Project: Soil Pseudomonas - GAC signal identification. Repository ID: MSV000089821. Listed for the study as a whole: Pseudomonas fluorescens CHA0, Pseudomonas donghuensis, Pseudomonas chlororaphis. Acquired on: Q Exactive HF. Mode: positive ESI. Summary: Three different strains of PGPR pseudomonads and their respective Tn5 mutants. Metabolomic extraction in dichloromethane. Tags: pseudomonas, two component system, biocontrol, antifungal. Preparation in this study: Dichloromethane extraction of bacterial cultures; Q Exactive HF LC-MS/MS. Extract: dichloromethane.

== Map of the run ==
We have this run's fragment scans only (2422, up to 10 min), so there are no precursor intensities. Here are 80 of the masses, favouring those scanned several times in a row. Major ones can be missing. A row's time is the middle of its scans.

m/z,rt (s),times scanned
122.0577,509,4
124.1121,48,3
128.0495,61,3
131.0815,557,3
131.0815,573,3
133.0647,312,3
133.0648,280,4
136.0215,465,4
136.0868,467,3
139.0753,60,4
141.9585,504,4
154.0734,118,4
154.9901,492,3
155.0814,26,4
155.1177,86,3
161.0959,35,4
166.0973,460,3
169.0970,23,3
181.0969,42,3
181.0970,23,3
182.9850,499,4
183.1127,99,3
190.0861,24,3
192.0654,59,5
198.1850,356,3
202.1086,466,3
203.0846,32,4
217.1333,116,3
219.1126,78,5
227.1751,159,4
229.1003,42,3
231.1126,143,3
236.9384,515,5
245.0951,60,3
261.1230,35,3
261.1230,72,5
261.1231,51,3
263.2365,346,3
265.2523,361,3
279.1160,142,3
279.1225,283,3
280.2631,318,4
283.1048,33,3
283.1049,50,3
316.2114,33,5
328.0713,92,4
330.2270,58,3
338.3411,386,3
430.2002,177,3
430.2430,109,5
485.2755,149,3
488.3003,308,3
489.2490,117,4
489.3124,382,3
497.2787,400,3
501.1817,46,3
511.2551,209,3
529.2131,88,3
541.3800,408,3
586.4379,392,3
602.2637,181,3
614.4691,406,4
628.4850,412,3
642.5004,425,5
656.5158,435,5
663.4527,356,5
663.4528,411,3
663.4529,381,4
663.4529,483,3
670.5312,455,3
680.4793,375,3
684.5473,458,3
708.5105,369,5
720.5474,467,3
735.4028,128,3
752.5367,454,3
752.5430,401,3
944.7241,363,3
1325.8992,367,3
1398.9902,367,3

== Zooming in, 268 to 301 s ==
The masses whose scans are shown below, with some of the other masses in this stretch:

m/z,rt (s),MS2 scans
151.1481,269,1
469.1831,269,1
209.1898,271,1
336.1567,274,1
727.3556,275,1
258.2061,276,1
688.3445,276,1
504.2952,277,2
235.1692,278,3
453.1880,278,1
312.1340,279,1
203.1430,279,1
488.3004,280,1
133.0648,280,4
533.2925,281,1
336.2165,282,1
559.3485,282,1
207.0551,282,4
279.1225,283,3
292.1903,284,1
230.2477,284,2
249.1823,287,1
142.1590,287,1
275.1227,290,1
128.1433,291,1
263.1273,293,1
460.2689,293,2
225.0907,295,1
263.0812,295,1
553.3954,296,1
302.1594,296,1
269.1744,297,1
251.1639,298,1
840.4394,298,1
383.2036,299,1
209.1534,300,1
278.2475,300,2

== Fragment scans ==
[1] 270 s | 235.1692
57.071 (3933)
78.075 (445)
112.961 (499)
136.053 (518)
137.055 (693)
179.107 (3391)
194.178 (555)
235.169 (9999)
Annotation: Likely formula C15H22O2 ([M+H]+, ion C15H23O2+). Confidence 0.95.
Assigned peaks: m/z 235.169 precursor; m/z 179.107 C11H15O2+; m/z 136.053 C8H8O2+•; m/z 57.071 C4H9+
Possible structures for C15H22O2 [M+H]+ (probability): 49% 3,5-Ditert-butyl-4-hydroxybenzaldehyde, CC(C)(C)c1cc(C=O)cc(C(C)(C)C)c1O; 7% 3,5-Di-tert-butylsalicylaldehyde, CC(C)(C)c1cc(C=O)c(O)c(C(C)(C)C)c1; 3% 2-methyl-5-(2-methylpropyl)-2-propan-2-yl-1,3-benzodioxole, CC(C)Cc1ccc2c(c1)OC(C)(C(C)C)O2; 41% something else

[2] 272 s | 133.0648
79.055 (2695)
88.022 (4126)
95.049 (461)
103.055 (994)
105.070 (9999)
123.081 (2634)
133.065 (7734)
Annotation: The ion is C9H9O+. May be an in-source fragment. Confidence 1.00.
Assigned peaks: m/z 133.065 precursor; m/z 105.070 C8H9+; m/z 103.055 C8H7+; m/z 95.049 C6H7O+; m/z 79.055 C6H7+

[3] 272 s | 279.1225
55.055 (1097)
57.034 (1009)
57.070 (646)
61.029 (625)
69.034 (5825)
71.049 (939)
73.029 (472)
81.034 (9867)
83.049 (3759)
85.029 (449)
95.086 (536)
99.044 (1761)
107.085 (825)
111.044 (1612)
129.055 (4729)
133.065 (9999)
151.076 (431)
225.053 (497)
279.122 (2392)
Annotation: The ion is C15H19O5+. Confidence 1.00.
Assigned peaks: m/z 279.122 precursor; m/z 151.076 C9H11O2+; m/z 133.065 C9H9O+; m/z 129.055 C6H9O3+; m/z 111.044 C6H7O2+; m/z 107.085 C8H11+; m/z 99.044 C5H7O2+; m/z 95.086 C7H11+; m/z 85.029 C4H5O2+; m/z 83.049 C5H7O+; m/z 81.034 C5H5O+; m/z 73.029 C3H5O2+; m/z 71.049 C4H7O+; m/z 69.034 C4H5O+; m/z 61.029 C2H5O2+; m/z 57.070 C4H9+; m/z 57.034 C3H5O+; m/z 55.055 C4H7+

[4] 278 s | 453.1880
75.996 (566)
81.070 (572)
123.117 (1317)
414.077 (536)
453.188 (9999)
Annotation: Ion formula probably C24H30NaO7+. Another ion of the same compound would help confirm this. Confidence 0.85.
Assigned peaks: m/z 453.188 precursor; m/z 123.117 C9H15+; m/z 81.070 C6H9+

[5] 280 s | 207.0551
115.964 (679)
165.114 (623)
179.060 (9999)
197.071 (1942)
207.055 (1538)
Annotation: [M+H-H2O]+ of C13H8N2O2: phenazine-1-carboxylic acid, O=C(O)c1cccc2nc3ccccc3nc12. Confidence 0.96.
Assigned peaks: m/z 207.055 precursor; m/z 179.060 C12H7N2+
Possible structures for C13H8N2O2 [M+H-H2O]+ (probability): 96% phenazine-1-carboxylic acid, O=C(O)c1cccc2nc3ccccc3nc12; 4% something else

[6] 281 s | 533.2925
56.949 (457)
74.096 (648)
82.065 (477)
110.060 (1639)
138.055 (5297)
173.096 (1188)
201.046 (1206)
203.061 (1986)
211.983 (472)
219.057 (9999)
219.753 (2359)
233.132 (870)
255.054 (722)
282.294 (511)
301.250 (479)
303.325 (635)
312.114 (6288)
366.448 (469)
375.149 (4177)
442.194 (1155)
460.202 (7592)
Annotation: Low-mass fragments fit 138.055 C7H8NO2+, 110.060 C6H8NO+, 74.096 C4H12N+. No confident formula. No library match.

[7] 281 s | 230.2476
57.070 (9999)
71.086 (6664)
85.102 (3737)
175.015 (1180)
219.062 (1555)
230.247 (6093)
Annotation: The ion is C14H32NO+. Confidence 1.00.
Assigned peaks: m/z 230.247 precursor; m/z 85.102 C6H13+; m/z 71.086 C5H11+; m/z 57.070 C4H9+

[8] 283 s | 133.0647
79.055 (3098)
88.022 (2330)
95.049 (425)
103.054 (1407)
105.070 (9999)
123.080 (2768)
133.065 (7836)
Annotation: The ion is C9H9O+. Confidence 1.00.
Assigned peaks: m/z 133.065 precursor; m/z 105.070 C8H9+; m/z 103.054 C8H7+; m/z 95.049 C6H7O+; m/z 79.055 C6H7+

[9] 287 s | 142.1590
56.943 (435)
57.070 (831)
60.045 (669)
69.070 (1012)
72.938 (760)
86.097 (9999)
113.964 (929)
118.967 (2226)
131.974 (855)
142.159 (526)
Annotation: The ion is C9H20N+. Confidence 1.00.
Assigned peaks: m/z 142.159 precursor; m/z 86.097 C5H12N+; m/z 69.070 C5H9+; m/z 57.070 C4H9+

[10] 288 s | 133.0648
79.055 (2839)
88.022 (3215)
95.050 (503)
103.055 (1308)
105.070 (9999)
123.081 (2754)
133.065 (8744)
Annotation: The ion is C9H9O+. Confidence 1.00. Class: Benzene and substituted derivatives.
Assigned peaks: m/z 133.065 precursor; m/z 105.070 C8H9+; m/z 103.055 C8H7+; m/z 95.050 C6H7O+; m/z 79.055 C6H7+

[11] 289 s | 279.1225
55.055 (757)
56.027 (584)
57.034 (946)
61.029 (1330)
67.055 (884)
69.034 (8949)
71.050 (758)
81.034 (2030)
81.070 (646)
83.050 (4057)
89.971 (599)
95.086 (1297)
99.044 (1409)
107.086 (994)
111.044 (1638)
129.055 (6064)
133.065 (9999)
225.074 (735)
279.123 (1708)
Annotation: The ion is C15H19O5+. Confidence 1.00.
Assigned peaks: m/z 279.123 precursor; m/z 133.065 C9H9O+; m/z 129.055 C6H9O3+; m/z 111.044 C6H7O2+; m/z 107.086 C8H11+; m/z 99.044 C5H7O2+; m/z 95.086 C7H11+; m/z 83.050 C5H7O+; m/z 81.070 C6H9+; m/z 81.034 C5H5O+; m/z 71.050 C4H7O+; m/z 69.034 C4H5O+; m/z 67.055 C5H7+; m/z 61.029 C2H5O2+; m/z 57.034 C3H5O+; m/z 55.055 C4H7+

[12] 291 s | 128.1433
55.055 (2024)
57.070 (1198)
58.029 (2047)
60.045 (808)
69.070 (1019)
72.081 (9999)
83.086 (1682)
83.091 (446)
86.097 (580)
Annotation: Likely formula C8H17N ([M+H]+, ion C8H18N+). Confidence 0.96.
Assigned peaks: m/z 86.097 C5H12N+; m/z 83.086 C6H11+; m/z 72.081 C4H10N+; m/z 69.070 C5H9+; m/z 57.070 C4H9+; m/z 55.055 C4H7+

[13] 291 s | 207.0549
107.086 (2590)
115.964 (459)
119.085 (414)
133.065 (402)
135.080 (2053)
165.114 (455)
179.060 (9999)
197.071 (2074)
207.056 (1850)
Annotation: Tentatively phenazine-1-carboxylic acid, O=C(O)c1cccc2nc3ccccc3nc12 or a related isomer (C13H8N2O2, [M+H-H2O]+). Confidence 0.64.
Assigned peaks: m/z 207.056 precursor; m/z 179.060 C12H7N2+
Possible structures for C13H8N2O2 [M+H-H2O]+ (probability): 40% phenazine-1-carboxylic acid, O=C(O)c1cccc2nc3ccccc3nc12; 60% something else

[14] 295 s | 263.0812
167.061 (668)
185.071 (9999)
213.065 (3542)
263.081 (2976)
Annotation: The ion is C16H11N2O2+.

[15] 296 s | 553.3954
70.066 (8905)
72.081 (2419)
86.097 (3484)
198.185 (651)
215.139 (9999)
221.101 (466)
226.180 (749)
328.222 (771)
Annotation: Likely formula C29H52N4O6 ([M+H]+, ion C29H53N4O6+). Confidence 0.89. Class: Polypeptides.
Assigned peaks: m/z 226.180 C13H24NO2+; m/z 215.139 C10H19N2O3+; m/z 198.185 C12H24NO+; m/z 86.097 C5H12N+; m/z 72.081 C4H10N+; m/z 70.066 C4H8N+

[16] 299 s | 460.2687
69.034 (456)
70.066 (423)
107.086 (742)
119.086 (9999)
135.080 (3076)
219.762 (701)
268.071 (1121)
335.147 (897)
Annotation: Ion formula probably C26H38NO6+. A better scan would help confirm this. Confidence 0.77.
Assigned peaks: m/z 135.080 C9H11O+; m/z 119.086 C9H11+; m/z 107.086 C8H11+; m/z 70.066 C4H8N+; m/z 69.034 C4H5O+

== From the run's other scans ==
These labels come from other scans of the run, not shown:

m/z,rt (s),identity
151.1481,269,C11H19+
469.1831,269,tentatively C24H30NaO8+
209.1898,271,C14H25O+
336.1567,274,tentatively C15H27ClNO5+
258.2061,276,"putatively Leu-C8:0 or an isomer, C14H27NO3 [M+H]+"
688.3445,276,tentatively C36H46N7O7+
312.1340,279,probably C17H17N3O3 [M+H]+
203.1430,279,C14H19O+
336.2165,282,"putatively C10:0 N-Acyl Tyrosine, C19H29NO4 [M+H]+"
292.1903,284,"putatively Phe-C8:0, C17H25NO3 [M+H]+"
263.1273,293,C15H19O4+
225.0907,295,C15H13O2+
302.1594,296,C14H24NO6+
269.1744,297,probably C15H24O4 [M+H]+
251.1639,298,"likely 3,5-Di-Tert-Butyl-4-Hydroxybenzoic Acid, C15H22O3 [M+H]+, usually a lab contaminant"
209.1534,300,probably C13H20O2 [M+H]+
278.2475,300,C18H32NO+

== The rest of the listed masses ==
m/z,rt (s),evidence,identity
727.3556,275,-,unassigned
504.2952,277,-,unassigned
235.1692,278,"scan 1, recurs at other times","probably C15H22O2 [M+H]+ (perhaps background, or a peak's tail)"
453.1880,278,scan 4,tentatively C24H30NaO7+
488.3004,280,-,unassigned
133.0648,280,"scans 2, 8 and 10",C9H9O+
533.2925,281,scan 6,unassigned
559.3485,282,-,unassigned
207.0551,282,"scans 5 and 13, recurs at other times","phenazine-1-carboxylic acid, C13H8N2O2 [M+H-H2O]+ (perhaps background, or a peak's tail)"
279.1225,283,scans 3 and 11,C15H19O5+
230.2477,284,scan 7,C14H32NO+
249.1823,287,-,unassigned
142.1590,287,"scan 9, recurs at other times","C9H20N+ (perhaps background, or a peak's tail)"
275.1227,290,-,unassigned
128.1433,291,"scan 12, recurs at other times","probably C8H17N [M+H]+ (perhaps background, or a peak's tail)"
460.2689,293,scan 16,tentatively C26H38NO6+
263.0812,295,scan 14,probably C16H11N2O2+
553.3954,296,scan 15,probably C29H52N4O6 [M+H]+
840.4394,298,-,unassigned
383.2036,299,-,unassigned